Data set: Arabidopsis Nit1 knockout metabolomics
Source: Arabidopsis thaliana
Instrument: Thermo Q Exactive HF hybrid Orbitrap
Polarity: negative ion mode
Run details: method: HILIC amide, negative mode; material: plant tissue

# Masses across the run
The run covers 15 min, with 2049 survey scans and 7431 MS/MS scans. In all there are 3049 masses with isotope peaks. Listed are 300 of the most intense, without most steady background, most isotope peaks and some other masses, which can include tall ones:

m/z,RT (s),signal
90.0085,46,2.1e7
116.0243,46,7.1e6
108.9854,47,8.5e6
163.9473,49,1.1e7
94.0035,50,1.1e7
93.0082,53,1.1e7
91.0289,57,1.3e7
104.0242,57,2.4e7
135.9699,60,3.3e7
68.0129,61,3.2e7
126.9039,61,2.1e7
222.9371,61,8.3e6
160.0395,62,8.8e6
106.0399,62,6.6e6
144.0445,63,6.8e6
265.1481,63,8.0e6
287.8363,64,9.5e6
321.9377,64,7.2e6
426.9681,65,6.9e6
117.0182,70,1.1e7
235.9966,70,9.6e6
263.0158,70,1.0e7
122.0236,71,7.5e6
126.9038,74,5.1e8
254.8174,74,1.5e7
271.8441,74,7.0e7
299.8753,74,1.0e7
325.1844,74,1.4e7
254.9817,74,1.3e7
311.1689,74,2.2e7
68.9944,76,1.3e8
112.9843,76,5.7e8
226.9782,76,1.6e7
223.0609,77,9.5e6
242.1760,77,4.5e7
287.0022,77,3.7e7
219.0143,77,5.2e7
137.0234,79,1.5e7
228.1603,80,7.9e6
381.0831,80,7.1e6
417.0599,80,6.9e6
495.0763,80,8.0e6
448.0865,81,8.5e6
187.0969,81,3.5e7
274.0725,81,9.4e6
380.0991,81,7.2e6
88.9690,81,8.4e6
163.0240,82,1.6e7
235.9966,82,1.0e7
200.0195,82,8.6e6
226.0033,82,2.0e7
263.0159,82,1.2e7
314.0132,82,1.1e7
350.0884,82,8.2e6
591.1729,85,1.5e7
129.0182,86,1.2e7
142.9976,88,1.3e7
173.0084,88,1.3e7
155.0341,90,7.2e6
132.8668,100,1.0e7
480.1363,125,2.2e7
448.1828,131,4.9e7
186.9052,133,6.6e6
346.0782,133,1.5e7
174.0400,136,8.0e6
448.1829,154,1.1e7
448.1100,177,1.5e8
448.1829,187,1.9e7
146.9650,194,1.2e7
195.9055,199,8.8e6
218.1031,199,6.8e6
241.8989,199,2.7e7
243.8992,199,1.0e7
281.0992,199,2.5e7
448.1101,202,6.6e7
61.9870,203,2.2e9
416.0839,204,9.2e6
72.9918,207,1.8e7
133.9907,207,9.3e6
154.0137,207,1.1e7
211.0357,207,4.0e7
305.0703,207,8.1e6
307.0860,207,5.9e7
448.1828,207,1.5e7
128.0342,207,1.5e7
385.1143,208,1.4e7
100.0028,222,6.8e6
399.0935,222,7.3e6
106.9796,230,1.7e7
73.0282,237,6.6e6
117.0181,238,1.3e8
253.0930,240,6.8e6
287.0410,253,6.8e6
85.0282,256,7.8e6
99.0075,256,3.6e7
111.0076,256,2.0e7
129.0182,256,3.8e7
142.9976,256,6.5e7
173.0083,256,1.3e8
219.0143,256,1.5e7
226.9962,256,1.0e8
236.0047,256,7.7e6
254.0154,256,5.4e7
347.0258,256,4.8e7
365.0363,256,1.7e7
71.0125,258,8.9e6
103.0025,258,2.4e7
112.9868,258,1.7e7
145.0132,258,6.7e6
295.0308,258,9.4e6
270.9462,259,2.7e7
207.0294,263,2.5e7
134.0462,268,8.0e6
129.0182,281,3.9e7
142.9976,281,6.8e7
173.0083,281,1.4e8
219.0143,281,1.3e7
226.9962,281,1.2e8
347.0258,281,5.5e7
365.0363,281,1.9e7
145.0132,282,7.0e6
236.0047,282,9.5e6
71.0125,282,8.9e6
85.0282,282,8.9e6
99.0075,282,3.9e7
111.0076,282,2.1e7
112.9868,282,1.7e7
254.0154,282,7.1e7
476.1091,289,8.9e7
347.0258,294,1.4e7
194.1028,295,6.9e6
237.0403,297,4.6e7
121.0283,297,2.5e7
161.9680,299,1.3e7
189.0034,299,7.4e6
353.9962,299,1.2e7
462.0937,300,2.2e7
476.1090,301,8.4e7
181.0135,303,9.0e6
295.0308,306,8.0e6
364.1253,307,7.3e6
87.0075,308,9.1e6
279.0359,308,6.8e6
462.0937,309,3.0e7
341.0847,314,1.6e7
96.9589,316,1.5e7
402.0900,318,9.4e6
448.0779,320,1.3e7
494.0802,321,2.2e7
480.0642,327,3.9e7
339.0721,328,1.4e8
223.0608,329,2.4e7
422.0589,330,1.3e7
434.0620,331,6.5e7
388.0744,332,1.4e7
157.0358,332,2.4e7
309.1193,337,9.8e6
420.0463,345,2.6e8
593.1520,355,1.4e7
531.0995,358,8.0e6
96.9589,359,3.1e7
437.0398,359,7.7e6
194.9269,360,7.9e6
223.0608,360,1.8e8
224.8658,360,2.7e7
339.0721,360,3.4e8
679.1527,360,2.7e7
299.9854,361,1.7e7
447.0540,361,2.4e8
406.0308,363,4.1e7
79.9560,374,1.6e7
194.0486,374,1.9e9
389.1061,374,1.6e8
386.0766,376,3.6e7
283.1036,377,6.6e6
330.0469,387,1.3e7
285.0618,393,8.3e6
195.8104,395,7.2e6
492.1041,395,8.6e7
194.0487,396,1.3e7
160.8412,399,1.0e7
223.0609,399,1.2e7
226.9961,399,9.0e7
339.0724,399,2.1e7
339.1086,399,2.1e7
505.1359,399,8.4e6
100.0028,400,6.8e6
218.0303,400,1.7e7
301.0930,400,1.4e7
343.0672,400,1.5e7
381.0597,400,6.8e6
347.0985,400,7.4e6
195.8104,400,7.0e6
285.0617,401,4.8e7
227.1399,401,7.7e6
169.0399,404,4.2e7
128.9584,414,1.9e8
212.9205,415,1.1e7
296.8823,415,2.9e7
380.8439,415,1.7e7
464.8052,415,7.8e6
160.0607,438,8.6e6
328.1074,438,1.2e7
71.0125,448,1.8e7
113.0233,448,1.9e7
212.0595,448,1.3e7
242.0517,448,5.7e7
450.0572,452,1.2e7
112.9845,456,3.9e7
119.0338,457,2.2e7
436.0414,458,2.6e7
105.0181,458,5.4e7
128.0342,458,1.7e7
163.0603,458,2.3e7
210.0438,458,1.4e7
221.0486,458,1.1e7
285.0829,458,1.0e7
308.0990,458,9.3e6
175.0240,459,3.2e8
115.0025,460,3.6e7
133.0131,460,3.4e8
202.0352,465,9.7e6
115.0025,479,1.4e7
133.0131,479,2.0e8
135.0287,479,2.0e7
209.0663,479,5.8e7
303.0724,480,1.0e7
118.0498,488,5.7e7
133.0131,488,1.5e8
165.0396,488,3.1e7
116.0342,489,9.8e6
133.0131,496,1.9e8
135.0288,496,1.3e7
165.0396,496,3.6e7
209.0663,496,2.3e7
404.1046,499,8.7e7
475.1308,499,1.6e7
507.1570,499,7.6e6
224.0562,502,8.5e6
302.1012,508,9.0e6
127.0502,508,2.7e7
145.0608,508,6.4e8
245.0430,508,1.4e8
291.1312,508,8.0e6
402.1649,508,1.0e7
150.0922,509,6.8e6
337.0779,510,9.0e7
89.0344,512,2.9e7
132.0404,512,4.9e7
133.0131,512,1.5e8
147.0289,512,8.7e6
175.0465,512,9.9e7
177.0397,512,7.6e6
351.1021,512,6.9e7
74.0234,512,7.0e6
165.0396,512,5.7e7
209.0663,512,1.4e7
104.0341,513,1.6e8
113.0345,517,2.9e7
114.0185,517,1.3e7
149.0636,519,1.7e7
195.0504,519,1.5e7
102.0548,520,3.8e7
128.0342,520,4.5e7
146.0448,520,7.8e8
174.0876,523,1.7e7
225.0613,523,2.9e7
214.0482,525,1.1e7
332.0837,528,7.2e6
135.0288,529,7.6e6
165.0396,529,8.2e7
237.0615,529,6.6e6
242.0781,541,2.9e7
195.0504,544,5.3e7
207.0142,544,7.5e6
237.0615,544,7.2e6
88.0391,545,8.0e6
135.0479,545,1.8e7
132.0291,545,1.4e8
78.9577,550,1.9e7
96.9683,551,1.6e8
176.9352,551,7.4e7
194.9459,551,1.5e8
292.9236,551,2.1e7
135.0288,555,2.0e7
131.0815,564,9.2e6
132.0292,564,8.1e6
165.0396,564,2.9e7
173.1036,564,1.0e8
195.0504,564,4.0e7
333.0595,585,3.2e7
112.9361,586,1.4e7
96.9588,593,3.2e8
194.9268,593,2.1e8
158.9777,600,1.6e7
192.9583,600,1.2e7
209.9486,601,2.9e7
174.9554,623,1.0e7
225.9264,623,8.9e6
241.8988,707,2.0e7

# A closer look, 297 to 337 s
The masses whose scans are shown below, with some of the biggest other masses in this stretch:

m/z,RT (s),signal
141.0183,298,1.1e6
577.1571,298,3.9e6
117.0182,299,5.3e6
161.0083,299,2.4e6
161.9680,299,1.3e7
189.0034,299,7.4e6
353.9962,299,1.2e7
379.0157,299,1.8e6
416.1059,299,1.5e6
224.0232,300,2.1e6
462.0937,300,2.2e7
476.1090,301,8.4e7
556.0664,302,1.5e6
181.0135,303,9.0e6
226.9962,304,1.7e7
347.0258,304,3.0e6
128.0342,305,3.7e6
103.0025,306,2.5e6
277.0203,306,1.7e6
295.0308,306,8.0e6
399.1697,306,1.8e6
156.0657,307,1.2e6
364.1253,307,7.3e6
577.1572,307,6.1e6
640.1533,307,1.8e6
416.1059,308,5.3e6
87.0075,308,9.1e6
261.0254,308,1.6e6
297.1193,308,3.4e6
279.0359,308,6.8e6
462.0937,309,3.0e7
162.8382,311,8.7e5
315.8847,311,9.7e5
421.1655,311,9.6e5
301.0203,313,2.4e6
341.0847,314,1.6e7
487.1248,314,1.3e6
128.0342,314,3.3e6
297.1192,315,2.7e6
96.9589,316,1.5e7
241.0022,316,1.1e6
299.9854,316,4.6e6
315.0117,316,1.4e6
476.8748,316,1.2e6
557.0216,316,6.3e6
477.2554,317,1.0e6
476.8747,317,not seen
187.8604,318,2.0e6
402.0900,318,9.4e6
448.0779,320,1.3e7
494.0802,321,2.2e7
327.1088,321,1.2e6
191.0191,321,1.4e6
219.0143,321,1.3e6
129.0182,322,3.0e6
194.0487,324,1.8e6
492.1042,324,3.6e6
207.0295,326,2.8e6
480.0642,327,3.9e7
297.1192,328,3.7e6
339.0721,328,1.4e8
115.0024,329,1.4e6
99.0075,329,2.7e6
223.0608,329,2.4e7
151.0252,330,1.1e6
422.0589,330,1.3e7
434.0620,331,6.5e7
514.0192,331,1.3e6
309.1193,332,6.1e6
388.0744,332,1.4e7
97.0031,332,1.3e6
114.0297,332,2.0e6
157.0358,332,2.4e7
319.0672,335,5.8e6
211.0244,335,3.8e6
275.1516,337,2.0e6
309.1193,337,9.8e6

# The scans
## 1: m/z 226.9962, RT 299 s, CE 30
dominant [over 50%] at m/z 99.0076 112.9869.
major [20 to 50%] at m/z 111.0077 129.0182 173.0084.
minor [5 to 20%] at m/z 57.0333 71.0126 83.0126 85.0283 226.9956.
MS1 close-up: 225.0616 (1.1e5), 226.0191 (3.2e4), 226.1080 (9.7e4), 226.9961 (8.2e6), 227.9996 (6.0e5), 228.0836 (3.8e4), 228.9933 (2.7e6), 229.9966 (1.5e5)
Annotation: C6H8ClO7-; most likely C6H9ClO7 as [M-H]-. No structure assigned. Confidence 0.81.
Peak formulas, by exact mass:
  226.9956 precursor
  173.0084 C6H5O6-
  129.0182 C5H5O4- loss of CH3ClO3
  112.9869 C4HO4-
  111.0077 C5H3O3-
  99.0076 C4H3O3-
  85.0283 C4H5O2-
  83.0126 C4H3O2-
  71.0126 C3H3O2-
  57.0333 C3H5O-
Chance of each structure:
  O=C1OC(C(O)CO)C2(O)OC12O as [M+Cl]-: 8%
  5-[(1S)-1,2-dihydroxyethyl]-4-hydroperoxyoxolane-2,3-dione, O=C1OC(C(O)CO)C(OO)C1=O as [M+Cl]-: 7%
  5-[(1S)-1,2-dihydroxyethyl]-3,3-dihydroxyoxolane-2,4-dione, O=C1OC(C(O)CO)C(=O)C1(O)O as [M+Cl]-: 6%
  O=C(O)C(O)C(O)C(Cl)C(O)C(=O)O as [M-H]- (in silico): 4%
  something else: 75%

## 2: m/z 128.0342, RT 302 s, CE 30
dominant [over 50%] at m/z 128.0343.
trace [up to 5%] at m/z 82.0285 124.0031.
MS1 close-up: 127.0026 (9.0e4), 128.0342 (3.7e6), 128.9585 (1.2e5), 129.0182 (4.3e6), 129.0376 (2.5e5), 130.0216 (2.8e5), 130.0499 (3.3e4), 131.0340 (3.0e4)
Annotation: Ion formula probably C5H6NO3-. A better scan would help confirm this. Confidence 0.88.
Peak formulas, by exact mass:
  128.0343 precursor
  82.0285 C4H4NO- loss of CH2O2

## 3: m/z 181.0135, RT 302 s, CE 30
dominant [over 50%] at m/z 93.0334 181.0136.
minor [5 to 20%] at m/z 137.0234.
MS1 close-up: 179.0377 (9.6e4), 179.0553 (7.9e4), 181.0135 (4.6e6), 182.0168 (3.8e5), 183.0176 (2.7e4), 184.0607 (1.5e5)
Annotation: C8H5O5-; most likely C8H6O5 as [M-H]-. No structure assigned. Confidence 0.86.
Peak formulas, by exact mass:
  181.0136 precursor
  137.0234 C7H5O3- loss of CO2
  93.0334 C6H5O- loss of C2O4
Chance of each structure for C8H6O5 [M-H]-:
  2-hydroxyisophthalic acid, O=C(O)c1cccc(C(=O)O)c1O: 22%
  4-Hydroxyisophthalic acid, O=C(O)c1ccc(O)c(C(=O)O)c1: 8%
  5-Hydroxyisophthalic acid, O=C(O)c1cc(O)cc(C(=O)O)c1: 7%
  3-Hydroxyphthalic acid, O=C(O)c1cccc(O)c1C(=O)O: 6%
  2-Hydroxyterephthalic acid, O=C(O)c1ccc(C(=O)O)c(O)c1: 5%
  something else: 52%

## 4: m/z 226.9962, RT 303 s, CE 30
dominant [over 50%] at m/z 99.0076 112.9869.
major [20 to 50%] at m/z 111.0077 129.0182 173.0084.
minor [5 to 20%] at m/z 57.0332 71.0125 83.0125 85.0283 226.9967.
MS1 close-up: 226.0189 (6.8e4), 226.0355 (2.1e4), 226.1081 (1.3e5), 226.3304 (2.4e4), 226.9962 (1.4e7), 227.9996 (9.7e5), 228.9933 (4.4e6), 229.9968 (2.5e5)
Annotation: C6H8ClO7-; most likely C6H9ClO7 as [M-H]-. No structure assigned. Confidence 0.81.
Peak formulas, by exact mass:
  226.9967 precursor
  173.0084 C6H5O6-
  129.0182 C5H5O4- loss of CH3ClO3
  112.9869 C4HO4-
  111.0077 C5H3O3-
  99.0076 C4H3O3-
  85.0283 C4H5O2-
  83.0125 C4H3O2-
  71.0125 C3H3O2-
  57.0332 C3H5O-
Chance of each structure:
  O=C1OC(C(O)CO)C2(O)OC12O as [M+Cl]-: 8%
  5-[(1S)-1,2-dihydroxyethyl]-4-hydroperoxyoxolane-2,3-dione, O=C1OC(C(O)CO)C(OO)C1=O as [M+Cl]-: 7%
  5-[(1S)-1,2-dihydroxyethyl]-3,3-dihydroxyoxolane-2,4-dione, O=C1OC(C(O)CO)C(=O)C1(O)O as [M+Cl]-: 6%
  O=C(O)C(O)C(O)C(Cl)C(O)C(=O)O as [M-H]- (in silico): 4%
  something else: 75%

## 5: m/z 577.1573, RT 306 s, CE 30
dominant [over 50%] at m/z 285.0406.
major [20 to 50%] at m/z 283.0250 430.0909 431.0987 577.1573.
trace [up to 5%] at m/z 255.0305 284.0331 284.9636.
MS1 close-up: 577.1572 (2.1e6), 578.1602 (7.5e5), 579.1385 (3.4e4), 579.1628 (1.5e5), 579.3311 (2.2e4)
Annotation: Likely Kaempferitrin, CC1OC(Oc2cc(O)c3c(=O)c(OC4OC(C)C(O)C(O)C4O)c(-c4ccc(O)cc4)oc3c2)C(O)C(O)C1O or a close isomer (C27H30O14, [M-H]-).

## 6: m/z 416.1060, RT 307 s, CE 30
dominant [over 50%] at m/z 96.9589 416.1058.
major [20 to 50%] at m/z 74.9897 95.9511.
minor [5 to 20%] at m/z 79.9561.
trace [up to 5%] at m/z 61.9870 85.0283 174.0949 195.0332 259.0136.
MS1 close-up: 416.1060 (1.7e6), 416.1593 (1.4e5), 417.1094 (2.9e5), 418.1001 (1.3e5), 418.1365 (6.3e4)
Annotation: Ranked ion formulas (unconfirmed): C14H26NO9S2- 0.23.

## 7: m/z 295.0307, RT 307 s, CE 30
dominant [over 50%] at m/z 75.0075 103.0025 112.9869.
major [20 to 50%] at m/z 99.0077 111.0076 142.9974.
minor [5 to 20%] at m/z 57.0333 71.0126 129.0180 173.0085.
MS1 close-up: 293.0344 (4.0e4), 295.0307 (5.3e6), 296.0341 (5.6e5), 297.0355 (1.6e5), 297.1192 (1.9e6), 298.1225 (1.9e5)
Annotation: C9H11O11-; most likely C9H12O11 as [M-H]-. No structure assigned. Confidence 0.82.
Peak formulas, by exact mass:
  173.0085 C6H5O6-
  142.9974 C5H3O5-
  129.0180 C5H5O4-
  112.9869 C4HO4-
  111.0076 C5H3O3-
  103.0025 C3H3O4-
  99.0077 C4H3O3-
  75.0075 C2H3O3-
  71.0126 C3H3O2-
  57.0333 C3H5O-

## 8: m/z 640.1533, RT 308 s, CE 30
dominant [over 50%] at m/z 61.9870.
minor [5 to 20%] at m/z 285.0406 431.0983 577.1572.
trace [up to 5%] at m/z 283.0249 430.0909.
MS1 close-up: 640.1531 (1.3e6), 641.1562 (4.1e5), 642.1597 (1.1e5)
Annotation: Comes out with scan 5, and together they fit one molecule, C27H30O14, as [M-H]- there and [M+NO3]- here. From this scan alone: Ranked ion formulas (unconfirmed): C24H34NO17S- 0.54; C38H27NO7P- 0.27; C28H34NO12S2- 0.13.

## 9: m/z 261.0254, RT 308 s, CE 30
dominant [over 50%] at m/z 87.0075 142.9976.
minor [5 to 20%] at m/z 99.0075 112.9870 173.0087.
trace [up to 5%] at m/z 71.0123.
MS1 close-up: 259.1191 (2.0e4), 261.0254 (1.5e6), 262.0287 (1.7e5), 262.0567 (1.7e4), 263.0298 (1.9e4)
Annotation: C9H9O9-; most likely C9H10O9 as [M-H]-. No structure assigned. Confidence 0.86.
Peak formulas, by exact mass:
  173.0087 C6H5O6- loss of C3H4O3
  142.9976 C5H3O5-
  112.9870 C4HO4-
  99.0075 C4H3O3-
  87.0075 C3H3O3-

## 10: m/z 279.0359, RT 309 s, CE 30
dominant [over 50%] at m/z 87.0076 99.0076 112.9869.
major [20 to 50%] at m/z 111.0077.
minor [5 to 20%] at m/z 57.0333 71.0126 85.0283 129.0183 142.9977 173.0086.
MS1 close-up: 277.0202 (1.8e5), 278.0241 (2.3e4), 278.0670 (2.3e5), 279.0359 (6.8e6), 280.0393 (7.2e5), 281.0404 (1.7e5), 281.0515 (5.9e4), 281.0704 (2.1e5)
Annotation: Ion formula probably C9H11O10-. This ion alone may not settle the call. Confidence 0.89.
Peak formulas, by exact mass:
  173.0086 C6H5O6-
  142.9977 C5H3O5-
  129.0183 C5H5O4-
  112.9869 C4HO4-
  111.0077 C5H3O3-
  99.0076 C4H3O3-
  87.0076 C3H3O3-
  85.0283 C4H5O2-
  71.0126 C3H3O2-
  57.0333 C3H5O-

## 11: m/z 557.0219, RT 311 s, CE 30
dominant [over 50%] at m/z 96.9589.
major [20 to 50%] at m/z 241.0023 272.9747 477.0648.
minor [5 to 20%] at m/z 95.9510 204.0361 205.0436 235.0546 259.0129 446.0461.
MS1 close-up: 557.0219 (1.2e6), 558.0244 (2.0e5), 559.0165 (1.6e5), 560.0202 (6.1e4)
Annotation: Ion formula probably C17H21N2O13S3-. Confidence 0.62.
Peak formulas, by exact mass:
  446.0461 C17H18O12S-•
  241.0023 C9H7NO5S-•
  204.0361 C6H8N2O6-•
  96.9589 HO4S-
Chance of each structure for C17H22N2O13S3 [M-H]-:
  COn1cc(CC(=NOS(=O)(=O)O)SC2OC(CO)C(O)C(OS(=O)(=O)O)C2O)c2ccccc21 (in silico): 15%
  something else: 85%

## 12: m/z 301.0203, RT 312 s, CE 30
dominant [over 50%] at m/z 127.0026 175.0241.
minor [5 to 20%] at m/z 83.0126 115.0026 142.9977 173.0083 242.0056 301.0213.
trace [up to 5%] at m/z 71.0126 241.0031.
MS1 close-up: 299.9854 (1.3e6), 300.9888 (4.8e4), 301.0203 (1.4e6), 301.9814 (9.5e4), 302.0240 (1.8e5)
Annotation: Composition C11H9O10-; not identified further. This ion alone may not settle the call.

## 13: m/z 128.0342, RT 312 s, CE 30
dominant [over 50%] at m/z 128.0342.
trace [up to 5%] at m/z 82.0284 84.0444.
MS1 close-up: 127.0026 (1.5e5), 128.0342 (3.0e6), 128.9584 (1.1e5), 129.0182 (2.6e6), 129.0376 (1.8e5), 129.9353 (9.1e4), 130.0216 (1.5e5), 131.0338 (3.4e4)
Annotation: Composition C5H6NO3-; not identified further. Confidence 1.00. Likely class: Carboxylic acids and derivatives.
Peak formulas, by exact mass:
  128.0342 precursor
  84.0444 C4H6NO- loss of CO2
  82.0284 C4H4NO- loss of CH2O2

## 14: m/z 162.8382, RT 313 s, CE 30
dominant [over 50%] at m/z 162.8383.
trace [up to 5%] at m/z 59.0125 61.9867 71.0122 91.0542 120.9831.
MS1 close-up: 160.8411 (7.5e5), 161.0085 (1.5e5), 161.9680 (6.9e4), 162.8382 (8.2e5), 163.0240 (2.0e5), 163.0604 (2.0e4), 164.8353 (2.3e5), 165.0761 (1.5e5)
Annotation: No confident match or formula.

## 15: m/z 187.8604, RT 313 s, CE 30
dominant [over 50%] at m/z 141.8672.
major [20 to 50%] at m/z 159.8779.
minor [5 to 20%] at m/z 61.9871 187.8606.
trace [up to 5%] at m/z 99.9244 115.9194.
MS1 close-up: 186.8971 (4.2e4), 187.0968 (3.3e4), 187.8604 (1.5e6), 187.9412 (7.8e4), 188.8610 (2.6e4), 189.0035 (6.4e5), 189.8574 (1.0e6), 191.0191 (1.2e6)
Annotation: Likely inorganic or metal-containing ion. Confidence 0.80.

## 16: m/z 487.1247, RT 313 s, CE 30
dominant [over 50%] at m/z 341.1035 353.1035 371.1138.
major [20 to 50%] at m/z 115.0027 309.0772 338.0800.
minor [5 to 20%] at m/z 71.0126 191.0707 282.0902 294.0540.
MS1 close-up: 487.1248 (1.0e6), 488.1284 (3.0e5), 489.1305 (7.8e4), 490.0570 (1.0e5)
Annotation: Composition C24H23O11-; not identified further.

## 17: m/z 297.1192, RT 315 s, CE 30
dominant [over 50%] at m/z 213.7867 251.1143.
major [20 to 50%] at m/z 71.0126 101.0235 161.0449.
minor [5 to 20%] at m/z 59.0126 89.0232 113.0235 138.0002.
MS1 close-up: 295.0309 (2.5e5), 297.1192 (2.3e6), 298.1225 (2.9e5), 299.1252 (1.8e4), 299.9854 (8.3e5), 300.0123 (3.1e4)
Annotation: Composition C11H21O9-; not identified further.

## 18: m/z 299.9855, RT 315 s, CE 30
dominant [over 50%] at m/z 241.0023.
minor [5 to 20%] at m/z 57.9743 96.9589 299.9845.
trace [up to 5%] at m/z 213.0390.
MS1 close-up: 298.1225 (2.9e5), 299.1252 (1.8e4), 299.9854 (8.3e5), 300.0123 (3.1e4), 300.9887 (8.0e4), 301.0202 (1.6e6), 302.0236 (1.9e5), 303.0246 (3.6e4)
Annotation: Ion formula probably C7H10NO8S2-.

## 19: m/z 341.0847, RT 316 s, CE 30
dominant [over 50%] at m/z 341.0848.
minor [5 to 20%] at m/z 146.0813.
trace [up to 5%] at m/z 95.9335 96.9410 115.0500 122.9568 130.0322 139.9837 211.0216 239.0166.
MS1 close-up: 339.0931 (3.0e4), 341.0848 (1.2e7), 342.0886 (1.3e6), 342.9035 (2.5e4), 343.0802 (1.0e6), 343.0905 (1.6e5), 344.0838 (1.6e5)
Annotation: Fragments with one fitting formula: 146.0813 C6H12NO3-. Ranked ion formulas (unconfirmed): C11H21N2O6S2- 0.31.

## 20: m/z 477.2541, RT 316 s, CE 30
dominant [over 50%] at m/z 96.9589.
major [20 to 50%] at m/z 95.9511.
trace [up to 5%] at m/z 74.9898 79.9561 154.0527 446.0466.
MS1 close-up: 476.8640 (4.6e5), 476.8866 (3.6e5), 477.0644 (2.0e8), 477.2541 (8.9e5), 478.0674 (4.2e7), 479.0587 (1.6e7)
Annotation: Ranked ion formulas (unconfirmed): C24H37N4O4S- 0.14. The spectrum may be mixed.

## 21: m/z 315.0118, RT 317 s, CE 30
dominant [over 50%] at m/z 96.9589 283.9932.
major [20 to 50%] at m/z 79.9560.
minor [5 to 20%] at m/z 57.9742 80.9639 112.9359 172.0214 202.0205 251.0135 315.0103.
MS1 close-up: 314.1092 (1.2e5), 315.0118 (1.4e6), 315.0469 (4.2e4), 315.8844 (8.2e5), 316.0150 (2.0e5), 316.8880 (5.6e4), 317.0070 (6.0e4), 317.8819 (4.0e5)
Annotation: Ion formula probably C11H11N2O5S2-. Confidence 0.66.
Peak formulas, by exact mass:
  315.0103 precursor
  172.0214 C10H6NS-
  112.9359 HO3S2-
  96.9589 HO4S-
  80.9639 HO3S-
  57.9742 CNS-

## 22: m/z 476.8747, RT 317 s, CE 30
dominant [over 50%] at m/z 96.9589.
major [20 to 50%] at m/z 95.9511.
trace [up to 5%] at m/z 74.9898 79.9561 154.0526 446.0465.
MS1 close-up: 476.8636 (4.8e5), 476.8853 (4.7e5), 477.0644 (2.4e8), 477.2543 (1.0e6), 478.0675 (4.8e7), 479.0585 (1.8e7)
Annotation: Likely inorganic or metal-containing ion. Confidence 0.80.

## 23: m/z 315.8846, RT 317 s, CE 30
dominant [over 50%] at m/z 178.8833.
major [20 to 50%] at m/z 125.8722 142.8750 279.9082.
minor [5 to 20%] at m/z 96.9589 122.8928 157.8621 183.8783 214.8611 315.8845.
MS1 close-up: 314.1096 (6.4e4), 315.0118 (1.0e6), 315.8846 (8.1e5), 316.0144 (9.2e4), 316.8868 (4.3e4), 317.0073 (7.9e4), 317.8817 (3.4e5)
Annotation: Likely inorganic or metal-containing ion. Confidence 0.80.

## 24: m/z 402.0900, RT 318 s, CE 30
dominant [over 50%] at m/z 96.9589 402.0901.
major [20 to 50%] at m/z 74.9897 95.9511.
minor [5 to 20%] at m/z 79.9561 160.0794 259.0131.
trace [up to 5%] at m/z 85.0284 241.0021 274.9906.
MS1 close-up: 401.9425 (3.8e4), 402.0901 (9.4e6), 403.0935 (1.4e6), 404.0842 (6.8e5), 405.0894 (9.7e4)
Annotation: Unassigned.

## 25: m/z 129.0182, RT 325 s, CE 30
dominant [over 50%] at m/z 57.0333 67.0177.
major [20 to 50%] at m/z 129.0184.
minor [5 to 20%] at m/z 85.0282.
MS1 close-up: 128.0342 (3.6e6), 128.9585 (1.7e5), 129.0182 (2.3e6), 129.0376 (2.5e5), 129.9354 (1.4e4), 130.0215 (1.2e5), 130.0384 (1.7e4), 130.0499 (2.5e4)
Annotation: Composition C5H5O4-; not identified further. Confidence 1.00.
Peak formulas, by exact mass:
  129.0184 precursor
  85.0282 C4H5O2- loss of CO2
  67.0177 C4H3O- loss of CH2O3
  57.0333 C3H5O- loss of C2O3

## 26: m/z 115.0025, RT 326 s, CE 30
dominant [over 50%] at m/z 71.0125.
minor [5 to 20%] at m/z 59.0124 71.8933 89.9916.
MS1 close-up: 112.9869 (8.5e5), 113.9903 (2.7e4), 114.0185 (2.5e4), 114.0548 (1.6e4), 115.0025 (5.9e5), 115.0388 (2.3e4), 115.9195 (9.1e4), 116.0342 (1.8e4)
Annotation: Composition C4H3O4-; not identified further. Confidence 0.99.
Peak formulas, by exact mass:
  71.0125 C3H3O2- loss of CO2
  59.0124 C2H3O2- loss of C2O2

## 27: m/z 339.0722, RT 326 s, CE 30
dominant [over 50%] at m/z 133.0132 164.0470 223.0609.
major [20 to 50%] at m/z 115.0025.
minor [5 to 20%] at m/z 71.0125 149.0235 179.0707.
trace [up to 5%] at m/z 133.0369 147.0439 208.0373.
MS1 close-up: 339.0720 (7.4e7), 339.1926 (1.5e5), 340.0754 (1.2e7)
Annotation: Composition C15H15O9-; not identified further. Confidence 1.00. Likely class: Cinnamic acids and derivatives.
Peak formulas, by exact mass:
  179.0707 C10H11O3-
  164.0470 C9H8O3-•
  149.0235 C8H5O3-
  133.0132 C4H5O5-
  115.0025 C4H3O4-
  71.0125 C3H3O2-

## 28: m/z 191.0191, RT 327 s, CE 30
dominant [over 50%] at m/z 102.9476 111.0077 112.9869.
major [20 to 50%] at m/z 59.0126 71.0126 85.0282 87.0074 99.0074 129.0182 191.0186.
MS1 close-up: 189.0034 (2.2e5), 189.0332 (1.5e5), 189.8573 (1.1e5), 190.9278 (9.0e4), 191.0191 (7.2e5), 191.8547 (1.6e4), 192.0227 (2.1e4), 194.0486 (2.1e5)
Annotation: Composition C6H7O7-; not identified further. Confidence 1.00.
Peak formulas, by exact mass:
  191.0186 precursor
  129.0182 C5H5O4- loss of CH2O3
  112.9869 C4HO4- loss of C2H6O3
  111.0077 C5H3O3- loss of CH4O4
  99.0074 C4H3O3- loss of C2H4O4
  87.0074 C3H3O3-
  85.0282 C4H5O2-
  71.0126 C3H3O2-
  59.0126 C2H3O2-

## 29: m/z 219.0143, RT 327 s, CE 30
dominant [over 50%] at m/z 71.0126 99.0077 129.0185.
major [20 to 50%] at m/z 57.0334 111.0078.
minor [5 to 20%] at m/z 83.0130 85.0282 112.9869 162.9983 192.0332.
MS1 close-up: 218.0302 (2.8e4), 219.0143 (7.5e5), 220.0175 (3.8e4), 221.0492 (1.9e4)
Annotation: Composition C7H7O8-; not identified further. Confidence 0.99.
Peak formulas, by exact mass:
  129.0185 C5H5O4- loss of C2H2O4
  112.9869 C4HO4-
  111.0078 C5H3O3-
  99.0077 C4H3O3-
  85.0282 C4H5O2-
  83.0130 C4H3O2-
  71.0126 C3H3O2-
  57.0334 C3H5O-

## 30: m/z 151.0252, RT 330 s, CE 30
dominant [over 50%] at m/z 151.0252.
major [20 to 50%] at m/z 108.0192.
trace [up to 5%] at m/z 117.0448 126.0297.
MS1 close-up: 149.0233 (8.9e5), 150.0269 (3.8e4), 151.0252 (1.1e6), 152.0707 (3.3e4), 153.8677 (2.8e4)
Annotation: C5H3N4O2-; most likely C5H4N4O2 as [M-H]-. No structure assigned. Confidence 0.72.
Peak formulas, by exact mass:
  151.0252 precursor
  108.0192 C4H2N3O- loss of HNCO
Chance of each structure for C5H4N4O2 [M-H]-:
  Oxypurinol, O=c1nc2[nH][nH]cc-2c(=O)[nH]1: 14%
  something else: 86%

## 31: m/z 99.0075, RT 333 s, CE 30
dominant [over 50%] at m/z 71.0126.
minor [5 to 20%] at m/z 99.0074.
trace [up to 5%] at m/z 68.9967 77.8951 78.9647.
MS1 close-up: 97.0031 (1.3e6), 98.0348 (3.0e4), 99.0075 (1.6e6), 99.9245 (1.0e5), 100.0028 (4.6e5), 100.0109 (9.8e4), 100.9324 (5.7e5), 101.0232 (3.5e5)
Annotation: Ion formula probably C4H3O3-. Confidence 0.86.
Peak formulas, by exact mass:
  99.0074 precursor
  71.0126 C3H3O2- loss of CO

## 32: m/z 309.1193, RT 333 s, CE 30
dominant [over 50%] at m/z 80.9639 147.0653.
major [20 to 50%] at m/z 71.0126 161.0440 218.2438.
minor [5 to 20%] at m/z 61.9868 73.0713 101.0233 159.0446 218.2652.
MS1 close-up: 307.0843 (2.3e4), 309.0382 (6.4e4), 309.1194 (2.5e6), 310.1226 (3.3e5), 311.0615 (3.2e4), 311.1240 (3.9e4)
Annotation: Ion formula probably C12H21O9-. Confidence 0.60.
Peak formulas, by exact mass:
  161.0440 C6H9O5-
  159.0446 C10H7O2-
  147.0653 C6H11O4-
  101.0233 C4H5O3-
  71.0126 C3H3O2-

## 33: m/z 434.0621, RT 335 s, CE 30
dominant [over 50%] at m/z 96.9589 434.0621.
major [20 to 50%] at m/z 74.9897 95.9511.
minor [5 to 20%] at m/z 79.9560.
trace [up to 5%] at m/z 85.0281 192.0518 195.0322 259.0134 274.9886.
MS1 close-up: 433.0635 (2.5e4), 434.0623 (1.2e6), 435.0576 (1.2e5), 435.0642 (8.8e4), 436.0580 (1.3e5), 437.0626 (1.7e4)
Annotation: Ranked ion formulas (unconfirmed): C12H20NO14S- 0.18; C11H21N3O11PS- 0.09.

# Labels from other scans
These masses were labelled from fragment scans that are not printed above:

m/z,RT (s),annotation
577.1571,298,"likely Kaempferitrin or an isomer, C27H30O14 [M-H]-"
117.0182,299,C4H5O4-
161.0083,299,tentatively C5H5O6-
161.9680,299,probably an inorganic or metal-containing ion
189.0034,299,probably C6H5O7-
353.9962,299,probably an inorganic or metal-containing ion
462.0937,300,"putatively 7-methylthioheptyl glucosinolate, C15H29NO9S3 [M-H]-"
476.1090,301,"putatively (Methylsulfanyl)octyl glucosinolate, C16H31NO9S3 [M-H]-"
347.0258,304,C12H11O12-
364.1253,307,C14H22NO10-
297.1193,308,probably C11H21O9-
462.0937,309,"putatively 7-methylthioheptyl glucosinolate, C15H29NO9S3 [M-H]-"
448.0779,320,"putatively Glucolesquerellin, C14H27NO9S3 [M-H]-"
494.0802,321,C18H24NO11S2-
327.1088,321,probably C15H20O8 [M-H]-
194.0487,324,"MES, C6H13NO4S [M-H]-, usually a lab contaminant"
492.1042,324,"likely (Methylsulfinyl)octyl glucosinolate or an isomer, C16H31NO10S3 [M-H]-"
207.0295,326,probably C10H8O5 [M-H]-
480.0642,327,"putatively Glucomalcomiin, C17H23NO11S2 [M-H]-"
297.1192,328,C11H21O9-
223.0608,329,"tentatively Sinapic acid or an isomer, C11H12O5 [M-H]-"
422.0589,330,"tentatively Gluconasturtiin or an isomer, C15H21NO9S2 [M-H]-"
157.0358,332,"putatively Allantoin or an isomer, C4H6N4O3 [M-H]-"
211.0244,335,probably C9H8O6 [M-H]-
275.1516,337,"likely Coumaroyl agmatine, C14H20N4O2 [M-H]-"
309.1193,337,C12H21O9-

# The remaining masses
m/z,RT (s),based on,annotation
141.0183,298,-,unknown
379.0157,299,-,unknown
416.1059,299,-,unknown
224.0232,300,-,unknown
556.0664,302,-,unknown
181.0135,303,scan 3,probably C8H6O5 [M-H]-
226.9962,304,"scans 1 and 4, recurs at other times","probably C6H9ClO7 [M-H]- (perhaps background, or a peak's tail)"
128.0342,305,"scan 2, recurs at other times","tentatively C5H6NO3- (perhaps background, or a peak's tail)"
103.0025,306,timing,probably an in-source fragment of the molecule that gives 295.0308 (C9H12O11)
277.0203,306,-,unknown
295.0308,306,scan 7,probably C9H12O11 [M-H]-
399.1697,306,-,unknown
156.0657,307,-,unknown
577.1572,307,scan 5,"likely Kaempferitrin or an isomer, C27H30O14 [M-H]-"
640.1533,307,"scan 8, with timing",probably [M+NO3]- of the molecule that gives 577.1572 (likely Kaempferitrin or an isomer)
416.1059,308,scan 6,unknown
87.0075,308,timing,probably an in-source fragment of the molecule that gives 279.0359 (tentatively C9H11O10-)
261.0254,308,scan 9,probably C9H10O9 [M-H]-
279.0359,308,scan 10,tentatively C9H11O10-
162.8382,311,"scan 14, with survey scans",probably an isotope peak of 160.8411
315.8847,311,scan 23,probably an inorganic or metal-containing ion
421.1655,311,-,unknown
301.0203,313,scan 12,probably C11H9O10-
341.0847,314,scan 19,unknown
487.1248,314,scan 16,probably C24H23O11-
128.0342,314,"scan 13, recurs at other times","C5H6NO3- (perhaps background, or a peak's tail)"
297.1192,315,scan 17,probably C11H21O9-
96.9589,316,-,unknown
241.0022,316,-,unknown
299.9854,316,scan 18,tentatively C7H10NO8S2-
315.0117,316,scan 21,tentatively C11H11N2O5S2-
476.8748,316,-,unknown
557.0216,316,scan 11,tentatively C17H21N2O13S3-
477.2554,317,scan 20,unknown
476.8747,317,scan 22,"probably an inorganic or metal-containing ion (not in the survey scan, so doubtful)"
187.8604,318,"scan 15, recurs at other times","probably an inorganic or metal-containing ion (perhaps background, or a peak's tail)"
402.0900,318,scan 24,unknown
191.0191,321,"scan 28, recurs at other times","C6H7O7- (perhaps background, or a peak's tail)"
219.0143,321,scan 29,C7H7O8-
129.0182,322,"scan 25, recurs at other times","C5H5O4- (perhaps background, or a peak's tail)"
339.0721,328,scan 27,C15H15O9-
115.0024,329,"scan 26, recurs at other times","C4H3O4- (perhaps background, or a peak's tail)"
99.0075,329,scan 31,tentatively C4H3O3-
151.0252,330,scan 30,probably C5H4N4O2 [M-H]-
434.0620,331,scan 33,unknown
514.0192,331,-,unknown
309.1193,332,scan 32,tentatively C12H21O9-
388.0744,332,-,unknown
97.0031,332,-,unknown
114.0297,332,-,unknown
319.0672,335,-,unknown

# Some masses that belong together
- At 306 s, 2 masses probably come from one molecule, C9H12O11: 295.0308 [M-H]- and 103.0025 fragment.
- At 307 s, 2 masses probably come from one molecule, likely Kaempferitrin or an isomer (C27H30O14): 577.1572 [M-H]- and 640.1533 [M+NO3]-.